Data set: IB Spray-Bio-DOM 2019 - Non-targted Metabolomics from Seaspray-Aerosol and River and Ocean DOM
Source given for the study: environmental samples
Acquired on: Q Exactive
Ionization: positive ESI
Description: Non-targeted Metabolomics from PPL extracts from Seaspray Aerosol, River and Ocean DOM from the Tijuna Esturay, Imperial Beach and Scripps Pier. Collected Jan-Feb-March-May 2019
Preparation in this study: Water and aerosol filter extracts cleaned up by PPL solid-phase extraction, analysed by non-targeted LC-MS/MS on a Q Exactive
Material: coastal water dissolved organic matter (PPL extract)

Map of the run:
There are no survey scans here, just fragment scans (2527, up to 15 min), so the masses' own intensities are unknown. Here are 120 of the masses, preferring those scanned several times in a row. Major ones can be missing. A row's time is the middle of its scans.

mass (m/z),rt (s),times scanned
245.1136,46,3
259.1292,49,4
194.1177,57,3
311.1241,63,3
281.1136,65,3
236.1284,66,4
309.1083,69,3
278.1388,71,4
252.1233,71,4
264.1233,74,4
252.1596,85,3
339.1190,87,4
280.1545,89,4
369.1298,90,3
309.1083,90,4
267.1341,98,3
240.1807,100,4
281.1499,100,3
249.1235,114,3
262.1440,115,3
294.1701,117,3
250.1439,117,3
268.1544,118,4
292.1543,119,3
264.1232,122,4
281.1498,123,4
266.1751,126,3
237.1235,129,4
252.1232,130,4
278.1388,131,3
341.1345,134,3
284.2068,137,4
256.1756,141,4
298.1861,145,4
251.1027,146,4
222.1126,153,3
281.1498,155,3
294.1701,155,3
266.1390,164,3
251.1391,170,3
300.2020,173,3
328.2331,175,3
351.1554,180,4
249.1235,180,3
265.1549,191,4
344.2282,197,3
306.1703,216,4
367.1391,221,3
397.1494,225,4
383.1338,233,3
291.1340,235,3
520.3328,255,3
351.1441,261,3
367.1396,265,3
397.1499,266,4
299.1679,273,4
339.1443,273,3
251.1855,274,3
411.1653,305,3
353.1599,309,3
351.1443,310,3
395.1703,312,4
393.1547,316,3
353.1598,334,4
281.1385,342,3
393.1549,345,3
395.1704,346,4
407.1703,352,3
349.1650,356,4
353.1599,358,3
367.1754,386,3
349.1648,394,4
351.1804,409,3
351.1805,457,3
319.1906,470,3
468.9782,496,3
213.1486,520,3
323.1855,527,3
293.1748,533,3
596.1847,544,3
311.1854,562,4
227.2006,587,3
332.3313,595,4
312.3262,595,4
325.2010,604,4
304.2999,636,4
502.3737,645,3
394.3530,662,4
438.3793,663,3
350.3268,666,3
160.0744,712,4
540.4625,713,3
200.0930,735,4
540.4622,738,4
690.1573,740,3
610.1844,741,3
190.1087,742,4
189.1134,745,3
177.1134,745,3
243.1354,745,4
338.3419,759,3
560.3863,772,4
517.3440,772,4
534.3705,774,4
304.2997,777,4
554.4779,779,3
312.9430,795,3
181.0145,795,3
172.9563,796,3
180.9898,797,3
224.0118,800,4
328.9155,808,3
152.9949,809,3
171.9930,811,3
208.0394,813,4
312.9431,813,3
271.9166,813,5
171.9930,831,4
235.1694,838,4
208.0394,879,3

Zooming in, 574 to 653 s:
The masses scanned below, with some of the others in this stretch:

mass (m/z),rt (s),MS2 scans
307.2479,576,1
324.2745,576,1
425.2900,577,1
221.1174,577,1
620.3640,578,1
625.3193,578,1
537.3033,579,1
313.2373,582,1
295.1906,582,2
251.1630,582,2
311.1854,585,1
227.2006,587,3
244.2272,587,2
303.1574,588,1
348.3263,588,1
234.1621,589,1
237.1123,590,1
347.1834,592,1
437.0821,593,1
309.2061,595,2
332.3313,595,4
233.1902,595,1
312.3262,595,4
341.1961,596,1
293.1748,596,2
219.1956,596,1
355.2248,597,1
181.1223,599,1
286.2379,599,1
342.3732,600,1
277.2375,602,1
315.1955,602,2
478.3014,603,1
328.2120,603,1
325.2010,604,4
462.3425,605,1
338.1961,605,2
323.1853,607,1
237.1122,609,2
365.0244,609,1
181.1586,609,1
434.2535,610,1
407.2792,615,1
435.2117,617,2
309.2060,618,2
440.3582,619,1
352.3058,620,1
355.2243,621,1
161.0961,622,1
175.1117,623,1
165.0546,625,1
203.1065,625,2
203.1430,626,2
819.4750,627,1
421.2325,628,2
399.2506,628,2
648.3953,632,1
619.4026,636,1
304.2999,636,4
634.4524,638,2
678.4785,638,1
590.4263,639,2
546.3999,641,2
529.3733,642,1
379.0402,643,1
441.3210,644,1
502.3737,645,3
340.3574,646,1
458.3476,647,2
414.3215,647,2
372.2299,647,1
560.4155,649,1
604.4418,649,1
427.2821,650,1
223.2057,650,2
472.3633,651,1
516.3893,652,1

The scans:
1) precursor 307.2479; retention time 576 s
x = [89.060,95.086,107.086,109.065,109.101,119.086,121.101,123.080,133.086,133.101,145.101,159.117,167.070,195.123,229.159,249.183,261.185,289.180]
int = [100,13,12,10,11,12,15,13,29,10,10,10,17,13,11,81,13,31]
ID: Likely formula C16H34O5 ([M+H]+, ion C16H35O5+). Confidence 0.93.
Annotated peaks:
  m/z 195.123 C8H19O5+
  m/z 159.117 C12H15+
  m/z 145.101 C11H13+
  m/z 133.101 C10H13+
  m/z 133.086 C6H13O3+
  m/z 123.080 C8H11O+
  m/z 121.101 C9H13+
  m/z 119.086 C9H11+
  m/z 109.101 C8H13+
  m/z 109.065 C7H9O+
  m/z 107.086 C8H11+
  m/z 95.086 C7H11+
  m/z 89.060 C4H9O2+

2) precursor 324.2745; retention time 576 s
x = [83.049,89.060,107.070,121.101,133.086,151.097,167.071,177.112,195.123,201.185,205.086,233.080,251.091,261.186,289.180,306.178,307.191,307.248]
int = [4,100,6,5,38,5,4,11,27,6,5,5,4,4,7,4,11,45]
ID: Elutes with scan 1, and together they fit one molecule, C16H34O5, as [M+H]+ there and [M+NH4]+ here. Tentatively CCCCCCCCOCCOCCOCCOCCO (C16H34O5, [M+NH4]+). Confidence 0.69. Class: Organooxygen compounds.
Candidates for C16H34O5 [M+NH4]+, with the chance of each:
  CCCCCCCCOCCOCCOCCOCCO: 0.69
  other: 0.31
Annotated peaks:
  m/z 307.248 C16H35O5+ (NH3 lost)
  m/z 195.123 C8H19O5+
  m/z 177.112 C8H17O4+
  m/z 151.097 C6H15O4+
  m/z 133.086 C6H13O3+
  m/z 121.101 C9H13+
  m/z 107.070 C4H11O3+
  m/z 89.060 C4H9O2+

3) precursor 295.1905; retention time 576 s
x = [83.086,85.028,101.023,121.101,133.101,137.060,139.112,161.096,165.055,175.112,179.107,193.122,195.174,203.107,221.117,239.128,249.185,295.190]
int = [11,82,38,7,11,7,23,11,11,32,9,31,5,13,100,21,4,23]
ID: Likely formula C17H26O4 ([M+H]+, ion C17H27O4+). Confidence 0.87.
Annotated peaks:
  m/z 295.190 C17H27O4+ precursor
  m/z 249.185 C16H25O2+ (CH2O2 lost)
  m/z 239.128 C13H19O4+ (C4H8 lost)
  m/z 221.117 C13H17O3+ (C4H10O lost)
  m/z 195.174 C13H23O+
  m/z 193.122 C12H17O2+
  m/z 179.107 C11H15O2+
  m/z 175.112 C12H15O+
  m/z 165.055 C9H9O3+
  m/z 161.096 C11H13O+
  m/z 139.112 C9H15O+
  m/z 137.060 C8H9O2+
  m/z 133.101 C10H13+
  m/z 121.101 C9H13+
  m/z 101.023 C4H5O3+
  m/z 85.028 C4H5O2+
  m/z 83.086 C6H11+

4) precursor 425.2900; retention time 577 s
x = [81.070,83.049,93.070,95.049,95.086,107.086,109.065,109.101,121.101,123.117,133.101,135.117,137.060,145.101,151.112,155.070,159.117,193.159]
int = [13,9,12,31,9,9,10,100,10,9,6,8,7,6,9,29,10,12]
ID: Ion formula C24H41O6+; adduct and structure open. Confidence 1.00.
Annotated peaks:
  m/z 193.159 C13H21O+
  m/z 159.117 C12H15+
  m/z 155.070 C8H11O3+
  m/z 151.112 C10H15O+
  m/z 145.101 C11H13+
  m/z 137.060 C8H9O2+
  m/z 135.117 C10H15+
  m/z 133.101 C10H13+
  m/z 123.117 C9H15+
  m/z 121.101 C9H13+
  m/z 109.101 C8H13+
  m/z 109.065 C7H9O+
  m/z 107.086 C8H11+
  m/z 95.086 C7H11+
  m/z 95.049 C6H7O+
  m/z 93.070 C7H9+
  m/z 83.049 C5H7O+
  m/z 81.070 C6H9+

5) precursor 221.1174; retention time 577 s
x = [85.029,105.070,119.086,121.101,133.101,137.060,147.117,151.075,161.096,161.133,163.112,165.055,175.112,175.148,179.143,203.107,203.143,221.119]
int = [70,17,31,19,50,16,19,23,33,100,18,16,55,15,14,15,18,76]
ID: Ion formula C13H17O3+; adduct and structure open. Confidence 1.00.
Annotated peaks:
  m/z 221.119 C13H17O3+ precursor
  m/z 203.107 C13H15O2+ (H2O lost)
  m/z 175.112 C12H15O+ (CH2O2 lost)
  m/z 165.055 C9H9O3+ (C4H8 lost)
  m/z 163.112 C11H15O+ (C2H2O2 lost)
  m/z 161.096 C11H13O+ (C2H4O2 lost)
  m/z 151.075 C9H11O2+ (C4H6O lost)
  m/z 147.117 C11H15+ (C2H2O3 lost)
  m/z 137.060 C8H9O2+ (C5H8O lost)
  m/z 133.101 C10H13+ (C3H4O3 lost)
  m/z 121.101 C9H13+
  m/z 119.086 C9H11+
  m/z 105.070 C8H9+
  m/z 85.029 C4H5O2+

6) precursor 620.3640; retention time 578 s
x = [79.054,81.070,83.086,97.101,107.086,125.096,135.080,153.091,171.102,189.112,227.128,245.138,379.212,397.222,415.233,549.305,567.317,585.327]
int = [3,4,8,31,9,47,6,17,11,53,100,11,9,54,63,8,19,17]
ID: Ion formula probably C30H54NO12+.
Annotated peaks:
  m/z 585.327 C30H49O11+ (H2O + NH3 lost)
  m/z 567.317 C30H47O10+ (2 H2O + NH3 lost)
  m/z 549.305 C30H45O9+
  m/z 415.233 C21H35O8+
  m/z 397.222 C21H33O7+
  m/z 245.138 C12H21O5+
  m/z 227.128 C12H19O4+
  m/z 189.112 C9H17O4+
  m/z 171.102 C9H15O3+
  m/z 153.091 C9H13O2+
  m/z 135.080 C9H11O+
  m/z 125.096 C8H13O+
  m/z 107.086 C8H11+
  m/z 97.101 C7H13+
  m/z 83.086 C6H11+

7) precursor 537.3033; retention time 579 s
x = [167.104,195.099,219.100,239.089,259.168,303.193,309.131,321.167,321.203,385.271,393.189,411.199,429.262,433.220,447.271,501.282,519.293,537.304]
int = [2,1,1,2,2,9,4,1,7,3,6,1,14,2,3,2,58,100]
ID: Likely formula C27H46O9 ([M+Na]+, ion C27H46NaO9+). Confidence 0.98.
Annotated peaks:
  m/z 537.304 C27H46NaO9+ precursor
  m/z 519.293 C27H44NaO8+ (H2O lost)
  m/z 447.271 C24H40NaO6+ (C3H6O3 lost)
  m/z 429.262 C24H38NaO5+
  m/z 393.189 C19H30NaO7+
  m/z 385.271 C23H38NaO3+
  m/z 321.203 C17H30NaO4+
  m/z 309.131 C14H22NaO6+
  m/z 303.193 C17H28NaO3+

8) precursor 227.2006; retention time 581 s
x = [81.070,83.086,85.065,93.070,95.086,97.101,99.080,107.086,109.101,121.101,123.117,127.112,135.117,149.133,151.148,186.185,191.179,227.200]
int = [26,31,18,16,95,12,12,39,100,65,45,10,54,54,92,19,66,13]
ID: Ion formula C14H27O2+; adduct and structure open. Confidence 1.00.
Annotated peaks:
  m/z 227.200 C14H27O2+ precursor
  m/z 191.179 C14H23+ (2 H2O lost)
  m/z 151.148 C11H19+ (C3H8O2 lost)
  m/z 149.133 C11H17+
  m/z 127.112 C8H15O+
  m/z 123.117 C9H15+
  m/z 121.101 C9H13+
  m/z 109.101 C8H13+
  m/z 107.086 C8H11+
  m/z 99.080 C6H11O+
  m/z 97.101 C7H13+
  m/z 95.086 C7H11+
  m/z 93.070 C7H9+
  m/z 85.065 C5H9O+
  m/z 83.086 C6H11+
  m/z 81.070 C6H9+

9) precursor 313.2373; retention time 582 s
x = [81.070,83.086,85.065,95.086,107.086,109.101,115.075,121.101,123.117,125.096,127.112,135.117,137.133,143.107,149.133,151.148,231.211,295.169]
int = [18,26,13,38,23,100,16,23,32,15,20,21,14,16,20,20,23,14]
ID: Ion formula C18H33O4+; adduct and structure open. Confidence 1.00.
Annotated peaks:
  m/z 231.211 C17H27+
  m/z 151.148 C11H19+
  m/z 149.133 C11H17+
  m/z 143.107 C8H15O2+
  m/z 137.133 C10H17+
  m/z 135.117 C10H15+
  m/z 127.112 C8H15O+
  m/z 125.096 C8H13O+
  m/z 123.117 C9H15+
  m/z 121.101 C9H13+
  m/z 115.075 C6H11O2+
  m/z 109.101 C8H13+
  m/z 107.086 C8H11+
  m/z 95.086 C7H11+
  m/z 85.065 C5H9O+
  m/z 83.086 C6H11+
  m/z 81.070 C6H9+

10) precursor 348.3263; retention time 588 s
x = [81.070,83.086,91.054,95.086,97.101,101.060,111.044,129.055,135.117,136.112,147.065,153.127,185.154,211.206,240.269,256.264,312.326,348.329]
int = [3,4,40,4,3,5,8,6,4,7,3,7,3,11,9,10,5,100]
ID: Formula candidates: C23H42NO+, score 0.50. The first would be C23H41NO as [M+H]+. Assuming C23H42NO+: fragments: 256.264 C16H34NO+, 240.269 C16H34N+, 211.206 C14H27O+, 153.127 C10H17O+, 136.112 C9H14N+, 135.117 C10H15+, 97.101 C7H13+, 95.086 C7H11+, 91.054 C7H7+, 83.086 C6H11+, 81.070 C6H9+.

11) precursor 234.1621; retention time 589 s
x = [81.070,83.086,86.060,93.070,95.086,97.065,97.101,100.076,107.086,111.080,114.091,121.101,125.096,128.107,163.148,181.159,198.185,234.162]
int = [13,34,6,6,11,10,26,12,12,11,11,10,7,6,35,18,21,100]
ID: Ion formula probably C12H25ClNO+. Confidence 0.79.
Annotated peaks:
  m/z 234.162 C12H25ClNO+ precursor
  m/z 198.185 C12H24NO+ (HCl lost)
  m/z 128.107 C7H14NO+
  m/z 125.096 C8H13O+
  m/z 121.101 C9H13+
  m/z 114.091 C6H12NO+
  m/z 111.080 C7H11O+
  m/z 107.086 C8H11+
  m/z 100.076 C5H10NO+
  m/z 97.101 C7H13+
  m/z 97.065 C6H9O+
  m/z 95.086 C7H11+
  m/z 93.070 C7H9+
  m/z 86.060 C4H8NO+
  m/z 83.086 C6H11+
  m/z 81.070 C6H9+

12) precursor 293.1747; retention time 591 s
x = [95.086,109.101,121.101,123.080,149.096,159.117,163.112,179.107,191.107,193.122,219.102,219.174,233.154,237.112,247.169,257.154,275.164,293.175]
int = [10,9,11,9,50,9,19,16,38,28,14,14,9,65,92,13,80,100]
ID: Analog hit: Terrecyclic Acid | C=C1C(=O)CC2C3CCC(C(=O)O)C12CC3(C)C | [M+H]+ | delta +44.0262 | +C2H4O. So [M+H]+ of C17H24O4. The link is tentative.
Annotated peaks:
  m/z 293.175 C17H25O4+ precursor
  m/z 275.164 C17H23O3+ (H2O lost)
  m/z 257.154 C17H21O2+ (2 H2O lost)
  m/z 247.169 C16H23O2+ (CH2O2 lost)
  m/z 237.112 C13H17O4+ (C4H8 lost)
  m/z 233.154 C15H21O2+ (C2H4O2 lost)
  m/z 219.174 C15H23O+ (C2H2O3 lost)
  m/z 219.102 C13H15O3+ (C4H10O lost)
  m/z 191.107 C12H15O2+
  m/z 163.112 C11H15O+
  m/z 159.117 C12H15+
  m/z 149.096 C10H13O+
  m/z 123.080 C8H11O+
  m/z 121.101 C9H13+
  m/z 95.086 C7H11+

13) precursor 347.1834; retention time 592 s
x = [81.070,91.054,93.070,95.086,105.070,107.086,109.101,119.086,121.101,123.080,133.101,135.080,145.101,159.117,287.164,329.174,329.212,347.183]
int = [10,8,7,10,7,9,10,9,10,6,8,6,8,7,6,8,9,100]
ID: Likely formula C18H28O5 ([M+Na]+, ion C18H28NaO5+). Another ion of the same compound would help confirm this. Confidence 0.81.
Annotated peaks:
  m/z 347.183 C18H28NaO5+ precursor
  m/z 287.164 C18H23O3+
  m/z 159.117 C12H15+
  m/z 145.101 C11H13+
  m/z 135.080 C9H11O+
  m/z 133.101 C10H13+
  m/z 123.080 C8H11O+
  m/z 121.101 C9H13+
  m/z 119.086 C9H11+
  m/z 109.101 C8H13+
  m/z 107.086 C8H11+
  m/z 105.070 C8H9+
  m/z 95.086 C7H11+
  m/z 93.070 C7H9+
  m/z 91.054 C7H7+
  m/z 81.070 C6H9+

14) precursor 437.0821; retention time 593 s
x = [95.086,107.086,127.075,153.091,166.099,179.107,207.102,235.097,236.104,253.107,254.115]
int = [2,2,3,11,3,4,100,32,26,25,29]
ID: Formula candidates: C14H23NaO12P+, score 0.19; C21H22ClO6S+, score 0.11. By mass alone: 153.091 C9H13O2+.

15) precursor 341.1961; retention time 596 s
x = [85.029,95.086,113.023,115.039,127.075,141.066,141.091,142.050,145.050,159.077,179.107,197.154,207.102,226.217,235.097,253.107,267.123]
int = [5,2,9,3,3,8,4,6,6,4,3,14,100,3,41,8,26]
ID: Likely formula C18H28O6 ([M+H]+, ion C18H29O6+). Confidence 0.90.
Annotated peaks:
  m/z 267.123 C14H19O5+ (C4H10O lost)
  m/z 253.107 C13H17O5+ (C5H12O lost)
  m/z 207.102 C12H15O3+
  m/z 197.154 C12H21O2+
  m/z 145.050 C6H9O4+
  m/z 113.023 C5H5O3+
  m/z 85.029 C4H5O2+

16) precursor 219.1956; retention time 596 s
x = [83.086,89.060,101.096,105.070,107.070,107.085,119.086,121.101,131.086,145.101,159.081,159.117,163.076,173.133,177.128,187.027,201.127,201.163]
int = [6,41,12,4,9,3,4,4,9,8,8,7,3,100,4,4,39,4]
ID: Ion formula C12H27O3+; adduct and structure open. This scan alone may not settle the call. Some main peaks are unassigned, so the spectrum may be mixed.

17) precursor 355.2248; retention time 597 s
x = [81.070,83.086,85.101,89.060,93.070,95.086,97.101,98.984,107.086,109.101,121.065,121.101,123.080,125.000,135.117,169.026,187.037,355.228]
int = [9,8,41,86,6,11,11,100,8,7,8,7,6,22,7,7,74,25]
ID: [M+H]+ of C16H35O6P; a weak lead is 2-(2-dodecoxyethoxy)ethyl dihydrogen phosphate, CCCCCCCCCCCCOCCOCCOP(=O)(O)O or something close to it. Confidence 0.51. Class: Organic phosphoric acids and derivatives.
Candidates for C16H35O6P [M+H]+, with the chance of each:
  2-(2-dodecoxyethoxy)ethyl dihydrogen phosphate, CCCCCCCCCCCCOCCOCCOP(=O)(O)O: 0.27
  other: 0.73
Annotated peaks:
  m/z 355.228 C16H36O6P+ precursor
  m/z 187.037 C4H12O6P+
  m/z 169.026 C4H10O5P+
  m/z 135.117 C10H15+
  m/z 125.000 C2H6O4P+
  m/z 123.080 C8H11O+
  m/z 121.101 C9H13+
  m/z 121.065 C8H9O+
  m/z 109.101 C8H13+
  m/z 107.086 C8H11+
  m/z 98.984 H4O4P+
  m/z 97.101 C7H13+
  m/z 95.086 C7H11+
  m/z 93.070 C7H9+
  m/z 89.060 C4H9O2+
  m/z 85.101 C6H13+
  m/z 83.086 C6H11+
  m/z 81.070 C6H9+

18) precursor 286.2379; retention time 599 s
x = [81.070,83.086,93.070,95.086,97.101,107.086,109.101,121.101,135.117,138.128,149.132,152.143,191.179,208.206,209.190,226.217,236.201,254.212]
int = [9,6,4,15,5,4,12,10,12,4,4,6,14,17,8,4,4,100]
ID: Likely formula C16H31NO3 ([M+H]+, ion C16H32NO3+). Confidence 0.99.
Annotated peaks:
  m/z 254.212 C15H28NO2+ (CH4O lost)
  m/z 236.201 C15H26NO+
  m/z 209.190 C14H25O+ (C2H7NO2 lost)
  m/z 208.206 C14H26N+ (C2H6O3 lost)
  m/z 191.179 C14H23+
  m/z 152.143 C10H18N+
  m/z 138.128 C9H16N+
  m/z 135.117 C10H15+
  m/z 121.101 C9H13+
  m/z 109.101 C8H13+
  m/z 107.086 C8H11+
  m/z 97.101 C7H13+
  m/z 95.086 C7H11+
  m/z 93.070 C7H9+
  m/z 83.086 C6H11+
  m/z 81.070 C6H9+

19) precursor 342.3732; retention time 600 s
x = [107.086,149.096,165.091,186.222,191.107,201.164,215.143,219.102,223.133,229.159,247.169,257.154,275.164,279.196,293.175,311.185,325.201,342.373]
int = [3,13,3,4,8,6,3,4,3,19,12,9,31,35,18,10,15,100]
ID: Ion formula probably C22H48NO+. The call may need more than this one scan. Some main peaks are unassigned, so the spectrum may be mixed.

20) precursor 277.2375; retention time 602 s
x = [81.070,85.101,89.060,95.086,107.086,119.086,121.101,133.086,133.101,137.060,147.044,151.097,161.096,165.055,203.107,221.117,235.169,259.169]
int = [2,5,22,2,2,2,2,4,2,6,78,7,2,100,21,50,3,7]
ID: Ion formula C15H33O4+; adduct and structure open. Some main peaks are unassigned, so the spectrum may be mixed.

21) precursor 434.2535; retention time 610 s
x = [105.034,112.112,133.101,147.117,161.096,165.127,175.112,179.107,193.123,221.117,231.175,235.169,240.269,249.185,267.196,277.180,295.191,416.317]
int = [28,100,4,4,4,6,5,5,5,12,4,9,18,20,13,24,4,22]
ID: Ion formula C24H36NO6+; adduct and structure open. Confidence 0.95.
Annotated peaks:
  m/z 295.191 C17H27O4+
  m/z 277.180 C17H25O3+
  m/z 267.196 C16H27O3+
  m/z 249.185 C16H25O2+
  m/z 235.169 C15H23O2+
  m/z 231.175 C16H23O+
  m/z 221.117 C13H17O3+
  m/z 193.123 C12H17O2+
  m/z 179.107 C11H15O2+
  m/z 175.112 C12H15O+
  m/z 165.127 C11H17O+
  m/z 161.096 C11H13O+
  m/z 147.117 C11H15+
  m/z 133.101 C10H13+
  m/z 105.034 C7H5O+

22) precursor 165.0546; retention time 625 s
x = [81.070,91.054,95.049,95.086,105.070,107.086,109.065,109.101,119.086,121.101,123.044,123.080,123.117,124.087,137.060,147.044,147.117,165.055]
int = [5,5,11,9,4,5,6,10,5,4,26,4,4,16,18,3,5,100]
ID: Ion formula C9H9O3+; adduct and structure open. Confidence 0.99.
Annotated peaks:
  m/z 165.055 C9H9O3+ precursor
  m/z 147.044 C9H7O2+ (H2O lost)
  m/z 137.060 C8H9O2+ (CO lost)
  m/z 123.044 C7H7O2+ (C2H2O lost)
  m/z 109.065 C7H9O+ (C2O2 lost)
  m/z 95.049 C6H7O+ (C3H2O2 lost)
  m/z 91.054 C7H7+ (C2H2O3 lost)
  m/z 81.070 C6H9+ (C3O3 lost)

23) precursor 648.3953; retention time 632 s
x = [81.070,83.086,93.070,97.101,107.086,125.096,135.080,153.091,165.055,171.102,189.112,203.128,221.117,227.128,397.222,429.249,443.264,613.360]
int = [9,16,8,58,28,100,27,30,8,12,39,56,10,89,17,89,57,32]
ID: Likely formula C32H54O12 ([M+NH4]+, ion C32H58NO12+). Confidence 0.97.
Annotated peaks:
  m/z 613.360 C32H53O11+ (H2O + NH3 lost)
  m/z 443.264 C23H39O8+
  m/z 429.249 C22H37O8+
  m/z 397.222 C21H33O7+
  m/z 227.128 C12H19O4+
  m/z 221.117 C13H17O3+
  m/z 203.128 C10H19O4+
  m/z 189.112 C9H17O4+
  m/z 171.102 C9H15O3+
  m/z 165.055 C9H9O3+
  m/z 153.091 C9H13O2+
  m/z 135.080 C9H11O+
  m/z 125.096 C8H13O+
  m/z 107.086 C8H11+
  m/z 97.101 C7H13+
  m/z 93.070 C7H9+
  m/z 83.086 C6H11+
  m/z 81.070 C6H9+

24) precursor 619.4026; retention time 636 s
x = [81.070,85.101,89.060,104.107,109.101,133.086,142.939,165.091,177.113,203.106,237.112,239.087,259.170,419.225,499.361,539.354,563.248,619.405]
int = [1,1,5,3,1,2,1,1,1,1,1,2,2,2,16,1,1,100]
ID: [M+Na]+ of C30H60O11; a weak lead is CCCCCCCCCCCC(=O)OCCOCCOCCOCCOCCOCCOCCOCCOCCO or something close to it. Another ion of the same compound would help confirm this. Confidence 0.58.
Annotated peaks:
  m/z 619.405 C30H60NaO11+ precursor
  m/z 499.361 C26H52NaO7+
  m/z 419.225 C18H36NaO9+
  m/z 259.170 C17H23O2+
  m/z 237.112 C13H17O4+
  m/z 203.106 C13H15O2+
  m/z 177.113 C8H17O4+
  m/z 165.091 C10H13O2+
  m/z 133.086 C6H13O3+
  m/z 109.101 C8H13+
  m/z 89.060 C4H9O2+
  m/z 85.101 C6H13+
  m/z 81.070 C6H9+

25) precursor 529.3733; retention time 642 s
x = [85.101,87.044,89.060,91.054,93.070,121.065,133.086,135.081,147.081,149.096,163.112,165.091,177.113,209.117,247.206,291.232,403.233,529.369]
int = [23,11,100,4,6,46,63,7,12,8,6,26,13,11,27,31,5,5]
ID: Ion formula C29H53O8+; adduct and structure open. Confidence 0.99.
Annotated peaks:
  m/z 529.369 C29H53O8+ precursor
  m/z 403.233 C20H35O8+
  m/z 291.232 C19H31O2+
  m/z 247.206 C17H27O+
  m/z 209.117 C12H17O3+
  m/z 165.091 C10H13O2+
  m/z 163.112 C11H15O+
  m/z 149.096 C10H13O+
  m/z 147.081 C10H11O+
  m/z 135.081 C9H11O+
  m/z 121.065 C8H9O+
  m/z 93.070 C7H9+
  m/z 87.044 C4H7O2+
  m/z 85.101 C6H13+

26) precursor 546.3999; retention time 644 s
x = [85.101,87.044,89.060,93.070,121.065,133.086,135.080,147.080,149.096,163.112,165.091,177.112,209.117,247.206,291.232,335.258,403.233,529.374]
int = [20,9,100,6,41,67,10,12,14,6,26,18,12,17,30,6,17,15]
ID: [M+NH4]+ of C29H52O8; a weak lead is CCCCCCCCCc1ccc(OCCOCCOCCOCCOCCOCCOCCO)cc1 or something close to it. Confidence 0.52. Class: Benzene and substituted derivatives.
Candidates for C29H52O8 [M+NH4]+, with the chance of each:
  CCCCCCCCCc1ccc(OCCOCCOCCOCCOCCOCCOCCO)cc1: 0.22
  CCCCCCC(C)(C)c1ccc(OCCOCCOCCOCCOCCOCCOCCO)cc1: 0.18
  other: 0.60
Annotated peaks:
  m/z 529.374 C29H53O8+ (NH3 lost)
  m/z 403.233 C20H35O8+
  m/z 291.232 C19H31O2+
  m/z 247.206 C17H27O+
  m/z 209.117 C12H17O3+
  m/z 165.091 C10H13O2+
  m/z 163.112 C11H15O+
  m/z 149.096 C10H13O+
  m/z 147.080 C10H11O+
  m/z 135.080 C9H11O+
  m/z 121.065 C8H9O+
  m/z 93.070 C7H9+
  m/z 87.044 C4H7O2+
  m/z 85.101 C6H13+

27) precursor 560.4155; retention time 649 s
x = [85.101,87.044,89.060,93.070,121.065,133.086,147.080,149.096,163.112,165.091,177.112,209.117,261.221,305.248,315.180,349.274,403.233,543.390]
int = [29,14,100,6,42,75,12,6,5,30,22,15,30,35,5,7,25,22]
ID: Likely formula C30H54O8 ([M+NH4]+, ion C30H58NO8+). Confidence 0.99.
Annotated peaks:
  m/z 543.390 C30H55O8+ (NH3 lost)
  m/z 403.233 C20H35O8+
  m/z 315.180 C16H27O6+
  m/z 305.248 C20H33O2+
  m/z 261.221 C18H29O+
  m/z 209.117 C12H17O3+
  m/z 165.091 C10H13O2+
  m/z 163.112 C11H15O+
  m/z 149.096 C10H13O+
  m/z 147.080 C10H11O+
  m/z 121.065 C8H9O+
  m/z 93.070 C7H9+
  m/z 87.044 C4H7O2+
  m/z 85.101 C6H13+

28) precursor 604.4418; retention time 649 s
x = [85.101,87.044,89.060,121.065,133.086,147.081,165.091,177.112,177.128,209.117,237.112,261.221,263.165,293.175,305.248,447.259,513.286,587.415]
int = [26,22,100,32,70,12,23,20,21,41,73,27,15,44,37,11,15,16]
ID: Likely formula C32H58O9 ([M+NH4]+, ion C32H62NO9+). Confidence 0.75.
Annotated peaks:
  m/z 587.415 C32H59O9+ (NH3 lost)
  m/z 447.259 C22H39O9+
  m/z 305.248 C20H33O2+
  m/z 293.175 C17H25O4+
  m/z 263.165 C16H23O3+
  m/z 261.221 C18H29O+
  m/z 237.112 C13H17O4+
  m/z 209.117 C12H17O3+
  m/z 177.128 C12H17O+
  m/z 165.091 C10H13O2+
  m/z 147.081 C10H11O+
  m/z 121.065 C8H9O+
  m/z 87.044 C4H7O2+
  m/z 85.101 C6H13+

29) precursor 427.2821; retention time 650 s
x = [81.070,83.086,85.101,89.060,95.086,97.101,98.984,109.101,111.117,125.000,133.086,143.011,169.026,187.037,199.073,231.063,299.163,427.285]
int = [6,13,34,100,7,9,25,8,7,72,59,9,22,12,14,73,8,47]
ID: [M+H]+ of C20H43O7P; probably 2-[2-(2-tetradecoxyethoxy)ethoxy]ethyl dihydrogen phosphate, CCCCCCCCCCCCCCOCCOCCOCCOP(=O)(O)O or a near isomer. Confidence 0.72. Class: Organic phosphoric acids and derivatives.
Annotated peaks:
  m/z 427.285 C20H44O7P+ precursor
  m/z 299.163 C12H28O6P+
  m/z 231.063 C6H16O7P+
  m/z 199.073 C6H16O5P+
  m/z 187.037 C4H12O6P+
  m/z 169.026 C4H10O5P+
  m/z 143.011 C2H8O5P+
  m/z 133.086 C6H13O3+
  m/z 125.000 C2H6O4P+
  m/z 111.117 C8H15+
  m/z 109.101 C8H13+
  m/z 98.984 H4O4P+
  m/z 97.101 C7H13+
  m/z 95.086 C7H11+
  m/z 89.060 C4H9O2+
  m/z 85.101 C6H13+
  m/z 83.086 C6H11+
  m/z 81.070 C6H9+

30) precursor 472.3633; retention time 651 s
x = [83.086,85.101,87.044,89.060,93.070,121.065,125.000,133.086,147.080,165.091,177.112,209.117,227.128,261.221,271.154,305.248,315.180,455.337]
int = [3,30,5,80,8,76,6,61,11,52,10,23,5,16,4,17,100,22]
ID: Likely formula C26H46O6 ([M+NH4]+, ion C26H50NO6+). Confidence 0.99. Class: Benzene and substituted derivatives.
Candidates for C26H46O6 [M+NH4]+, with the chance of each:
  CCCCCCCC(C)(C)c1ccc(OCCOCCOCCOCCOCCO)cc1 (in silico): 0.07
  CCCCCCCCCCc1ccc(OCCOCCOCCOCCOCCO)cc1 (in silico): 0.06
  other: 0.87
Annotated peaks:
  m/z 455.337 C26H47O6+ (NH3 lost)
  m/z 315.180 C16H27O6+
  m/z 271.154 C14H23O5+
  m/z 227.128 C12H19O4+
  m/z 209.117 C12H17O3+
  m/z 165.091 C10H13O2+
  m/z 147.080 C10H11O+
  m/z 121.065 C8H9O+
  m/z 93.070 C7H9+
  m/z 87.044 C4H7O2+
  m/z 85.101 C6H13+

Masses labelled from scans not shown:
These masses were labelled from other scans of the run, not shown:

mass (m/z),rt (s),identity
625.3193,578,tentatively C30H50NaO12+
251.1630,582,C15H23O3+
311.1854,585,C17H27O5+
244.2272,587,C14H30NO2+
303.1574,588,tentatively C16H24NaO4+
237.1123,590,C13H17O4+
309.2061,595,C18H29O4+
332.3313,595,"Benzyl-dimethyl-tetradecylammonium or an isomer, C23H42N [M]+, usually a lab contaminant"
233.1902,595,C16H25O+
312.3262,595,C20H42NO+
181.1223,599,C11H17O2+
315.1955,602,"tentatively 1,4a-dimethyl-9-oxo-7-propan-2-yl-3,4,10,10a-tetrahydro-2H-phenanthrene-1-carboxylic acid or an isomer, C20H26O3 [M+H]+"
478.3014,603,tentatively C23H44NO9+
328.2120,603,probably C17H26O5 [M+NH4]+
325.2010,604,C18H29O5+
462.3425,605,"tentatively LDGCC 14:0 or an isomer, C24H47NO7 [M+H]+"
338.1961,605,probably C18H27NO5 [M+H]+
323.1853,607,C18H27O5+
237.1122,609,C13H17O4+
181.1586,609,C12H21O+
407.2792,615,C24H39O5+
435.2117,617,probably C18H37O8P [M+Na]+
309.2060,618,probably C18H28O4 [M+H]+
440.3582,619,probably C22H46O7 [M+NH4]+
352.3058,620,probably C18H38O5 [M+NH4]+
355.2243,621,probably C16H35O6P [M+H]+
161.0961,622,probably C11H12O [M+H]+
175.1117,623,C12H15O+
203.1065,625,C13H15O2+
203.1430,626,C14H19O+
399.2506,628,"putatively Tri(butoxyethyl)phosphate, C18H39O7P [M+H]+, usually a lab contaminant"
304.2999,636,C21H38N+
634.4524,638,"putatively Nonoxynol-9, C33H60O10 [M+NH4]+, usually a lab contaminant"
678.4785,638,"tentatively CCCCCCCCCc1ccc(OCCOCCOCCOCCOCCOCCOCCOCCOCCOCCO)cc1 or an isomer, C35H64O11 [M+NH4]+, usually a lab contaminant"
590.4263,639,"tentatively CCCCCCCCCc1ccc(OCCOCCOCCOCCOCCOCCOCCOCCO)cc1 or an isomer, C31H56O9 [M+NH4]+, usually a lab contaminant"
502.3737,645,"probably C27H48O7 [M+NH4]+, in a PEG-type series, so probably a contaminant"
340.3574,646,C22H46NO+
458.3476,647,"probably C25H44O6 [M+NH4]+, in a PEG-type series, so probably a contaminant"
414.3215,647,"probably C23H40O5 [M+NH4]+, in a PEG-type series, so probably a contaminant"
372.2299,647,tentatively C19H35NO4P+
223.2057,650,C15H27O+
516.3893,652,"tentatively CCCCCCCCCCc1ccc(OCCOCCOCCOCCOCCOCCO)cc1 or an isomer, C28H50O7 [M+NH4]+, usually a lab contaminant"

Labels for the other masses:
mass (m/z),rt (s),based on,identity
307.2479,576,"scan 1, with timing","probably [M+H]+ of the molecule that gives 324.2745 (tentatively CCCCCCCCOCCOCCOCCOCCO), usually a lab contaminant"
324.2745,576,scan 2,"tentatively CCCCCCCCOCCOCCOCCOCCO, C16H34O5 [M+NH4]+, usually a lab contaminant"
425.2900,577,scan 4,C24H41O6+
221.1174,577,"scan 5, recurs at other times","C13H17O3+ (perhaps background, or a peak's tail)"
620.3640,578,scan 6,tentatively C30H54NO12+
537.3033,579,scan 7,probably C27H46O9 [M+Na]+
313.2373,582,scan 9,C18H33O4+
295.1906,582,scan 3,probably C17H26O4 [M+H]+
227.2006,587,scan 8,C14H27O2+
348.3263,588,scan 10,unlabelled
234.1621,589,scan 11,tentatively C12H25ClNO+
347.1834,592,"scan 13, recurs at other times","probably C18H28O5 [M+Na]+ (perhaps background, or a peak's tail)"
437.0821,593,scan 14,unlabelled
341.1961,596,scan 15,probably C18H28O6 [M+H]+
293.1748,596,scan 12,probably C17H24O4 [M+H]+
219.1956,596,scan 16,probably C12H27O3+ (the spectrum may be mixed)
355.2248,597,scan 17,"tentatively 2-(2-dodecoxyethoxy)ethyl dihydrogen phosphate or an isomer, C16H35O6P [M+H]+, usually a lab contaminant"
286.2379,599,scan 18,probably C16H31NO3 [M+H]+
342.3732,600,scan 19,tentatively C22H48NO+ (the spectrum may be mixed)
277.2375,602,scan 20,probably C15H33O4+ (the spectrum may be mixed)
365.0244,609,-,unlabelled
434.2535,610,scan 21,C24H36NO6+
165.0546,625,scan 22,C9H9O3+
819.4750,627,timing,"probably [2M+Na]+ of the molecule that gives 399.2506 (putatively Tri(butoxyethyl)phosphate), usually a lab contaminant"
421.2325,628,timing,"probably [M+Na]+ of the molecule that gives 399.2506 (putatively Tri(butoxyethyl)phosphate), usually a lab contaminant"
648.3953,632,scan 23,probably C32H54O12 [M+NH4]+
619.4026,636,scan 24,"tentatively CCCCCCCCCCCC(=O)OCCOCCOCCOCCOCCOCCOCCOCCOCCO or an isomer, C30H60O11 [M+Na]+, usually a lab contaminant"
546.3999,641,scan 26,"tentatively CCCCCCCCCc1ccc(OCCOCCOCCOCCOCCOCCOCCO)cc1 or an isomer, C29H52O8 [M+NH4]+, usually a lab contaminant"
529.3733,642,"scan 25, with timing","probably [M+H]+ of the molecule that gives 546.3999 (tentatively CCCCCCCCCc1ccc(OCCOCCOCCOCCOCCOCCOCCO)cc1 or an isomer), usually a lab contaminant"
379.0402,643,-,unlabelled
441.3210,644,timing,"probably [M+H]+ of the molecule that gives 458.3476 (C25H44O6), in a PEG-type series, so probably a contaminant"
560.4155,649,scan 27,probably C30H54O8 [M+NH4]+
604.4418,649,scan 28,probably C32H58O9 [M+NH4]+
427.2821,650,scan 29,"likely 2-[2-(2-tetradecoxyethoxy)ethoxy]ethyl dihydrogen phosphate or an isomer, C20H43O7P [M+H]+, usually a lab contaminant"
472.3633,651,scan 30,probably C26H46O6 [M+NH4]+

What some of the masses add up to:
- At 576 s, 2 masses probably come from one molecule, tentatively CCCCCCCCOCCOCCOCCOCCO (C16H34O5), usually a lab contaminant: 324.2745 [M+NH4]+ and 307.2479 [M+H]+.
- At 628 s, 3 masses probably come from one molecule, putatively Tri(butoxyethyl)phosphate (C18H39O7P), usually a lab contaminant: 399.2506 [M+H]+, 421.2325 [M+Na]+ and 819.4750 [2M+Na]+.
- At 641 s, 2 masses probably come from one molecule, tentatively CCCCCCCCCc1ccc(OCCOCCOCCOCCOCCOCCOCCO)cc1 or an isomer (C29H52O8), usually a lab contaminant: 546.3999 [M+NH4]+ and 529.3733 [M+H]+.
- At 647 s, 2 masses probably come from one molecule, C25H44O6, in a PEG-type series, so probably a contaminant: 458.3476 [M+NH4]+ and 441.3210 [M+H]+.